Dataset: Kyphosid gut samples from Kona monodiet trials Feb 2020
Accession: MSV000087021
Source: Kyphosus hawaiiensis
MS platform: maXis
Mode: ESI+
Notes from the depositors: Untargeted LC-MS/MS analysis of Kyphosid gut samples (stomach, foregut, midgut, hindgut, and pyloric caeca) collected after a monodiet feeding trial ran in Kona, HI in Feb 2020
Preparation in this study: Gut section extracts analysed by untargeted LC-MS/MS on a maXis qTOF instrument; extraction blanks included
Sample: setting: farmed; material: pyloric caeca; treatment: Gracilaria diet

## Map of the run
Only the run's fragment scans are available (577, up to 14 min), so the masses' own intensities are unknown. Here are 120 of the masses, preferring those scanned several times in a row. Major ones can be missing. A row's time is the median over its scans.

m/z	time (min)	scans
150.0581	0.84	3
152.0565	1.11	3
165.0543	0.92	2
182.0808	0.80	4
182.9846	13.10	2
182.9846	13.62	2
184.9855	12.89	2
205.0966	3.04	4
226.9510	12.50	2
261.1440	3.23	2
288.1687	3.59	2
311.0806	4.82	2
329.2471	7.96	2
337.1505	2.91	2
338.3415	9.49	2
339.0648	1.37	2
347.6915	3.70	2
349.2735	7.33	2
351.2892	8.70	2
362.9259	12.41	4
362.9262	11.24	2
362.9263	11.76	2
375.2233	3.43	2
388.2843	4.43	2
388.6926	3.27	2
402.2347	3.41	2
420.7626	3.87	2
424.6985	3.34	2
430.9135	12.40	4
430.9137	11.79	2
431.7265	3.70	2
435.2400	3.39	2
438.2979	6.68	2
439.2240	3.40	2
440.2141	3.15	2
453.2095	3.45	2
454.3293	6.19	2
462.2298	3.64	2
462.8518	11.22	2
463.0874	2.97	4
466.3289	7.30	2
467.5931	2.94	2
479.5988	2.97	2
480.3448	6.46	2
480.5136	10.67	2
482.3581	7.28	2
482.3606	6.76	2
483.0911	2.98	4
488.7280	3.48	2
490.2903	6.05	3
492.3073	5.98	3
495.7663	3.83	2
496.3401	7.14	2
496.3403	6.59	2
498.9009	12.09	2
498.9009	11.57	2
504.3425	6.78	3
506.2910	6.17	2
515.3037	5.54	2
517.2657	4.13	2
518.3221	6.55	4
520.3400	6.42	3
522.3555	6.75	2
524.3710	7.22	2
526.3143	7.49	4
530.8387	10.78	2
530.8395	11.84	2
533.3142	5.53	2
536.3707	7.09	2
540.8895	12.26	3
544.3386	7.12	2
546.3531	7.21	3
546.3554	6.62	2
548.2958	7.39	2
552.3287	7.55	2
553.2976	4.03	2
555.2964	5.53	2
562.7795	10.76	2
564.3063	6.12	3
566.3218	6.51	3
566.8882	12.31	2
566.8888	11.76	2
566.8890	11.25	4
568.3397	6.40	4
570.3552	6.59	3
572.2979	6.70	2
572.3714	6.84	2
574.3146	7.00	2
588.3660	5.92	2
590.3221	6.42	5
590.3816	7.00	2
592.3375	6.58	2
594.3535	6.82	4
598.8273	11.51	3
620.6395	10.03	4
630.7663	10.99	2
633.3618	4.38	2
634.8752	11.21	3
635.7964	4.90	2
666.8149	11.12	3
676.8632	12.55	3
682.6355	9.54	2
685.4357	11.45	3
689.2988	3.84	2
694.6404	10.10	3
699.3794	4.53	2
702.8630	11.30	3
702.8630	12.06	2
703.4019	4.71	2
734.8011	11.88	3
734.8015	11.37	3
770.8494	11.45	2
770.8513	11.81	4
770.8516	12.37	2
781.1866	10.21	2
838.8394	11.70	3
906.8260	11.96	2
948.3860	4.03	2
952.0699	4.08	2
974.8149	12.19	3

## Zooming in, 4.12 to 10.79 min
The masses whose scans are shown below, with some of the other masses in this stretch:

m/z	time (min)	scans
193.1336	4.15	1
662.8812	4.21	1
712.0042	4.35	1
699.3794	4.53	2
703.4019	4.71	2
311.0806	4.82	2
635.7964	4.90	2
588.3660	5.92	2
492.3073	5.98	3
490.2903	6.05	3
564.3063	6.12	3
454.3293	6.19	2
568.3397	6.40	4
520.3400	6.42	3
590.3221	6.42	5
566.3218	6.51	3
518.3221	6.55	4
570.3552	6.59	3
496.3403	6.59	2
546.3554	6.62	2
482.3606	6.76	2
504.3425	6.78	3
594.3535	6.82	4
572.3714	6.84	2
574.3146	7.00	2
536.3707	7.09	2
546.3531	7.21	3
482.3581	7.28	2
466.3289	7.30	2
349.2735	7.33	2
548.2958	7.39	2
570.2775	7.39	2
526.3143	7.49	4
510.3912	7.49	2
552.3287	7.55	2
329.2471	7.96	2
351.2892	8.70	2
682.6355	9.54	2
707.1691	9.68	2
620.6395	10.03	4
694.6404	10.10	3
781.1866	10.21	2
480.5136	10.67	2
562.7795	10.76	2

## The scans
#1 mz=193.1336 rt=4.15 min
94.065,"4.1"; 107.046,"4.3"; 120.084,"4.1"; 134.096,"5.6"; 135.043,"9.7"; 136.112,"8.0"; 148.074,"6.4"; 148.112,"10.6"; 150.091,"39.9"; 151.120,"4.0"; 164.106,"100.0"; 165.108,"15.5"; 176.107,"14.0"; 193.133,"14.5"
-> Ion formula probably C11H17N2O+. This spectrum alone may not be enough to confirm it.

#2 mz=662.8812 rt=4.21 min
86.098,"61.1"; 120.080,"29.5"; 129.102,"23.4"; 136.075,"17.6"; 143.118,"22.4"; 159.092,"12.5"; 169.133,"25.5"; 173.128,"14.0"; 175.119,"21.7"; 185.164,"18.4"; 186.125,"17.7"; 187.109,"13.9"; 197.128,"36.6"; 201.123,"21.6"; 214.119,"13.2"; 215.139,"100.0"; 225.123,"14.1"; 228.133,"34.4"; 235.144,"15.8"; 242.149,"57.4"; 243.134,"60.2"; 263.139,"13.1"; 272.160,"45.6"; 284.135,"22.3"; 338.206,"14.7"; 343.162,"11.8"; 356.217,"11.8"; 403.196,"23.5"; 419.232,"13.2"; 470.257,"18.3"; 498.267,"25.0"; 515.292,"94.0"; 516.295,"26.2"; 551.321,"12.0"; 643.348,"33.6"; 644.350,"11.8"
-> By mass alone: 159.092 C10H11N2+, 120.080 C8H10N+. No formula scored well. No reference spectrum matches.

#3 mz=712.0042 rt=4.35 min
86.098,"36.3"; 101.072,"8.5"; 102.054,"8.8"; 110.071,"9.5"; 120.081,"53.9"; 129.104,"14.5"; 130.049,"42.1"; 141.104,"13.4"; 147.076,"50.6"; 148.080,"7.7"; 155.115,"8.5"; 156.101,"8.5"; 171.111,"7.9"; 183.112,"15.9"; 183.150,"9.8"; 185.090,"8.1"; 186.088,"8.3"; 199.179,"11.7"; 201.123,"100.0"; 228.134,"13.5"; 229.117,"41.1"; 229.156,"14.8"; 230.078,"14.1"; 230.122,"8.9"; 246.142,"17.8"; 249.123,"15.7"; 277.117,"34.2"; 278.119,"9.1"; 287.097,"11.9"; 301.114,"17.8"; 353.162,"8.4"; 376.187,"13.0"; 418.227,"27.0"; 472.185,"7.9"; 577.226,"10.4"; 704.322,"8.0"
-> By mass alone: 147.076 C5H11N2O3+, 130.049 C5H8NO3+, 120.081 C8H10N+, 110.071 C5H8N3+, 102.054 C4H8NO2+. No formula scored well. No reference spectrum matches.

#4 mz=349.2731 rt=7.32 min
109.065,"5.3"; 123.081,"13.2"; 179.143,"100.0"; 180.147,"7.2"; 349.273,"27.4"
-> Tentatively 12,15-Epoxy-13,14-dimethyleicosa-10,12,14-trienoic acid, CCCCCc1oc(C=CCCCCCCCCC(=O)O)c(C)c1C or a related isomer (C22H36O3, [M+H]+).
Peak formulas, by exact mass: 109.065 C7H9O+; 123.081 C8H11O+; 179.143 C12H19O+; 349.273 C22H37O3+ precursor

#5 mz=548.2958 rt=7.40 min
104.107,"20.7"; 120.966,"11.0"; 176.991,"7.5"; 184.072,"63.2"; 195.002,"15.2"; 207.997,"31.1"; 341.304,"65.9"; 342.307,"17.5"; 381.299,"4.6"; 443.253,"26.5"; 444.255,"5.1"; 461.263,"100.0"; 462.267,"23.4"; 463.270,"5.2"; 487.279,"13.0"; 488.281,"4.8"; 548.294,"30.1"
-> Tentatively the lipid LPS 18:0 (C24H48NO9P, [M+Na]+).
Peak formulas, by exact mass: 104.107 C5H14NO+; 195.002 C3H9NaO6P+; 341.304 C21H41O3+; 381.299 C21H42NaO4+; 443.253 C21H41NaO6P+; 461.263 C21H43NaO7P+; 487.279 C23H45NaO7P+; 548.294 C24H48NNaO9P+ precursor

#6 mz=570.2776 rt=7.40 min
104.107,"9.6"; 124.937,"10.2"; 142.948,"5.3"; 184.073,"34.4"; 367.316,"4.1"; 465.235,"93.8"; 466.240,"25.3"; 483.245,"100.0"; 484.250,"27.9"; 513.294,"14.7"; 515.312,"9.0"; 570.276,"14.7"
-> Comes out with scan 5, and together they fit one molecule, C24H48NO9P, as [M+Na]+ there and [M+2Na-H]+ here. Going by this scan only: By mass alone: 104.107 C5H14NO+. Tentative formulas, best first: C26H46NNaO9P+, score 0.08. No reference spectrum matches.

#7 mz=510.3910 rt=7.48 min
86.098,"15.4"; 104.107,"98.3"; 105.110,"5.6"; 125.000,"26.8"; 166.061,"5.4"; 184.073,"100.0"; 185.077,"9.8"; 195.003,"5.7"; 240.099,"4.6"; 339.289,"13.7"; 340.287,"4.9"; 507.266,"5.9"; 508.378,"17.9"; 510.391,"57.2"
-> Likely the lipid LPC O-18:0 (C26H56NO6P, [M+H]+).
Peak formulas, by exact mass: 104.107 C5H14NO+; 125.000 C2H6O4P+; 184.073 C5H15NO4P+; 510.391 C26H57NO6P+ precursor

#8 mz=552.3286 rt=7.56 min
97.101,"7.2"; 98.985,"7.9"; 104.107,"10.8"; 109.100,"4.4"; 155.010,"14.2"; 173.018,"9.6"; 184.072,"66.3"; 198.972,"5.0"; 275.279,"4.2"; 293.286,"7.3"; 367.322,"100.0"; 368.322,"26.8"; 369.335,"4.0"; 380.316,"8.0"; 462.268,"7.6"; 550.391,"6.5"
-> Tentatively the lipid LPS 20:1 (C26H50NO9P, [M+H]+).
Peak formulas, by exact mass: 97.101 C7H13+; 98.985 H4O4P+; 104.107 C5H14NO+; 109.100 C8H13+; 155.010 C3H8O5P+; 367.322 C23H43O3+; 380.316 C23H42NO3+

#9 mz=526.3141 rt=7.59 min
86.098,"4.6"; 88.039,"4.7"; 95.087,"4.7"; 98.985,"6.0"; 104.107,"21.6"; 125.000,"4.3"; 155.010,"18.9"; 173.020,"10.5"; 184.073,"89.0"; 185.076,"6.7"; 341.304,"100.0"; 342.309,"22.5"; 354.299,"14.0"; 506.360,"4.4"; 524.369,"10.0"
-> Tentatively the lipid LPS 18:0 (C24H48NO9P, [M+H]+).
Peak formulas, by exact mass: 88.039 C3H6NO2+; 95.087 C7H11+; 98.985 H4O4P+; 104.107 C5H14NO+; 125.000 C2H6O4P+; 155.010 C3H8O5P+; 173.020 C3H10O6P+; 184.073 C5H15NO4P+; 341.304 C21H41O3+; 354.299 C21H40NO3+

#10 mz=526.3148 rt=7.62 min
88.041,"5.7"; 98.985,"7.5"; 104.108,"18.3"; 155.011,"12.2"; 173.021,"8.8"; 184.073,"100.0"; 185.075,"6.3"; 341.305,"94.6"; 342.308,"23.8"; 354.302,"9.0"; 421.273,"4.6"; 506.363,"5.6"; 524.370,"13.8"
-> Tentatively the lipid LPS 18:0 (C24H48NO9P, [M+H]+).
Peak formulas, by exact mass: 98.985 H4O4P+; 104.108 C5H14NO+; 155.011 C3H8O5P+; 173.021 C3H10O6P+; 184.073 C5H15NO4P+; 341.305 C21H41O3+; 354.302 C21H40NO3+; 421.273 C21H42O6P+

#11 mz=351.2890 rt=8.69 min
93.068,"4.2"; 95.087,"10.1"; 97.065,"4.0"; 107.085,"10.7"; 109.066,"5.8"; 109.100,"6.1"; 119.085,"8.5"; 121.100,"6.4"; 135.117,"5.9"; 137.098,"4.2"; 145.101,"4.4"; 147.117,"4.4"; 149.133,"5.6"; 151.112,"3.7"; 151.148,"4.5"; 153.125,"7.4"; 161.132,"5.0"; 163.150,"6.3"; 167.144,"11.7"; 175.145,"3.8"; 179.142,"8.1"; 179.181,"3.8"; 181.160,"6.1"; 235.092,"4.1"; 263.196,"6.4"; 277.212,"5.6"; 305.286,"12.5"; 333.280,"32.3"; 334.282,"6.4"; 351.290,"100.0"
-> C22H39O3+; most likely C22H38O3 as [M+H]+. No structure assigned. This scan alone may not settle the call.
Peak formulas, by exact mass: 97.065 C6H9O+; 107.085 C8H11+; 109.066 C7H9O+; 119.085 C9H11+; 135.117 C10H15+; 145.101 C11H13+; 147.117 C11H15+; 149.133 C11H17+; 151.112 C10H15O+; 151.148 C11H19+; 161.132 C12H17+; 167.144 C11H19O+; 333.280 C22H37O2+; 351.290 C22H39O3+ precursor
Structure candidates for C22H38O3 [M+H]+, most likely first: 3,4-Dimethyl-5-pentyl-2-furanundecanoic acid, CCCCCc1oc(CCCCCCCCCCC(=O)O)c(C)c1C 0.36; none of these 0.64

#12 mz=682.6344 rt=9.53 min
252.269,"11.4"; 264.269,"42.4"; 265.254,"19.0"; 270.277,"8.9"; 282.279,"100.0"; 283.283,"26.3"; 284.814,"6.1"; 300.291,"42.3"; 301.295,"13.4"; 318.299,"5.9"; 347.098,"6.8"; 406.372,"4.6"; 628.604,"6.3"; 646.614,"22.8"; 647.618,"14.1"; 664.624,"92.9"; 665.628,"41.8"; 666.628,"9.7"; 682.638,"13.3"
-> Tentatively the lipid Cer 42:1;O4 (C42H83NO5, [M+H]+).
Peak formulas, by exact mass: 252.269 C17H34N+; 264.269 C18H34N+; 265.254 C18H33O+; 282.279 C18H36NO+; 300.291 C18H38NO2+; 318.299 C18H40NO3+; 628.604 C42H78NO2+; 646.614 C42H80NO3+; 664.624 C42H82NO4+; 682.638 C42H84NO5+ precursor

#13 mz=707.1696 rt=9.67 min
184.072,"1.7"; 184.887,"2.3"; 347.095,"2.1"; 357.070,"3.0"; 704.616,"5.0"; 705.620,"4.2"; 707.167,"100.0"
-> Likely siloxane background ion. This scan alone may not settle the call.

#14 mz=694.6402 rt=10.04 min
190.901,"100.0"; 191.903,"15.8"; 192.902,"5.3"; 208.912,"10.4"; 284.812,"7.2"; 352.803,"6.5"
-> Likely inorganic or metal-containing ion.

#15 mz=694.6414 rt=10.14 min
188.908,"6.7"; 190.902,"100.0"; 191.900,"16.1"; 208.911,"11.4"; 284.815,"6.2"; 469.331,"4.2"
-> Likely inorganic or metal-containing ion.

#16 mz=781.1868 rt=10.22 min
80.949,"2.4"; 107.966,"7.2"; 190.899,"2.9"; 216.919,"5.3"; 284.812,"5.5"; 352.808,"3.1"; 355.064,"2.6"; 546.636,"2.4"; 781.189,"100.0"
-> Likely siloxane background ion. This scan alone may not settle the call.

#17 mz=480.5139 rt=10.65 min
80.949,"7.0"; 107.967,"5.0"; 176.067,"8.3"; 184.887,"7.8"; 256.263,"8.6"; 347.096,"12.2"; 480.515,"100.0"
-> Ion formula probably C32H66NO+.

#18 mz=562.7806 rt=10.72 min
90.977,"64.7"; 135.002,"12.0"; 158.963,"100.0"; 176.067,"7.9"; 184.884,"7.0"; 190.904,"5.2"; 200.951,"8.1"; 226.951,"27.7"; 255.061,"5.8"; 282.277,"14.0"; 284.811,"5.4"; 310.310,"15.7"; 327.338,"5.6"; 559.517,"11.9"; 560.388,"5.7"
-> Likely inorganic or metal-containing ion.

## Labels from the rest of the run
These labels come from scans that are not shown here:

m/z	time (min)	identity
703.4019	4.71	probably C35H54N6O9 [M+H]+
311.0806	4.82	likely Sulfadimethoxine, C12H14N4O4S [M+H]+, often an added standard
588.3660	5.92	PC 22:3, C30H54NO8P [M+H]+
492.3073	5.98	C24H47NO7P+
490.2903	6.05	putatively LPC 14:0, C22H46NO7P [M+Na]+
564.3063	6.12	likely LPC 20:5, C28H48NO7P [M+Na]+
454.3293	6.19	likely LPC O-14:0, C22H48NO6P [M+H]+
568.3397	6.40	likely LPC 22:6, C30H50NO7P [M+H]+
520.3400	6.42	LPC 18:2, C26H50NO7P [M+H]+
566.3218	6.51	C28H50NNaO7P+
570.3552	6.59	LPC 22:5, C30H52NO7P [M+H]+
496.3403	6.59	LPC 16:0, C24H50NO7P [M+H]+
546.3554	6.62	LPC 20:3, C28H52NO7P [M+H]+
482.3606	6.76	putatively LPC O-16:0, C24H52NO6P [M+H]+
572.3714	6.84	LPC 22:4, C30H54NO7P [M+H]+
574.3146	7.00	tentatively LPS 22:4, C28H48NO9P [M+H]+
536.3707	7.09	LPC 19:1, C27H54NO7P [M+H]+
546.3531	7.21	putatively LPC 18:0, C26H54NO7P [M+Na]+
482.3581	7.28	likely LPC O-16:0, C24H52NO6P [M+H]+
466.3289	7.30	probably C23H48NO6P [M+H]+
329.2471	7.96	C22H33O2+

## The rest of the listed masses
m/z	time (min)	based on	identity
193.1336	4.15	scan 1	tentatively C11H17N2O+
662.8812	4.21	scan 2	unlabelled
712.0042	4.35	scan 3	unlabelled
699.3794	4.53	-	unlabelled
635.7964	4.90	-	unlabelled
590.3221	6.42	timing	probably [M+Na]+ of the molecule that gives 568.3397 (likely LPC 22:6)
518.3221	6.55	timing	probably [M+Na]+ of the molecule that gives 496.3403 (LPC 16:0)
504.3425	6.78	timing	probably [M+Na]+ of the molecule that gives 482.3606 (putatively LPC O-16:0)
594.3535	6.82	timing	probably [M+Na]+ of the molecule that gives 572.3714 (LPC 22:4)
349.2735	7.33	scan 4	tentatively 12,15-Epoxy-13,14-dimethyleicosa-10,12,14-trienoic acid or an isomer, C22H36O3 [M+H]+
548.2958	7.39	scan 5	tentatively LPS 18:0, C24H48NO9P [M+Na]+
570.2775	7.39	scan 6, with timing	probably [M+2Na-H]+ of the molecule that gives 548.2958 (tentatively LPS 18:0)
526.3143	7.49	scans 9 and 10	tentatively LPS 18:0, C24H48NO9P [M+H]+
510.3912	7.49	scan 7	likely LPC O-18:0, C26H56NO6P [M+H]+
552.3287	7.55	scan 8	tentatively LPS 20:1, C26H50NO9P [M+H]+
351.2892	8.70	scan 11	probably C22H38O3 [M+H]+
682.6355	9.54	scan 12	tentatively Cer 42:1;O4, C42H83NO5 [M+H]+
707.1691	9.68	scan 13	probably a siloxane background ion
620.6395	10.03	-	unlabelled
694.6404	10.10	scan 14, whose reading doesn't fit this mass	unlabelled
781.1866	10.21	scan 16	probably a siloxane background ion
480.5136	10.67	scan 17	tentatively C32H66NO+
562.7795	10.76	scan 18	probably an inorganic or metal-containing ion

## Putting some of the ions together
- At 6.40 min, 2 masses probably come from one molecule, likely LPC 22:6 (C30H50NO7P): 568.3397 [M+H]+ and 590.3221 [M+Na]+.
- At 6.59 min, 2 masses probably come from one molecule, LPC 16:0 (C24H50NO7P): 496.3403 [M+H]+ and 518.3221 [M+Na]+.
- At 6.76 min, 2 masses probably come from one molecule, putatively LPC O-16:0 (C24H52NO6P): 482.3606 [M+H]+ and 504.3425 [M+Na]+.
- At 6.84 min, 2 masses probably come from one molecule, LPC 22:4 (C30H54NO7P): 572.3714 [M+H]+ and 594.3535 [M+Na]+.
- At 7.39 min, 2 masses probably come from one molecule, tentatively LPS 18:0 (C24H48NO9P): 548.2958 [M+Na]+ and 570.2775 [M+2Na-H]+.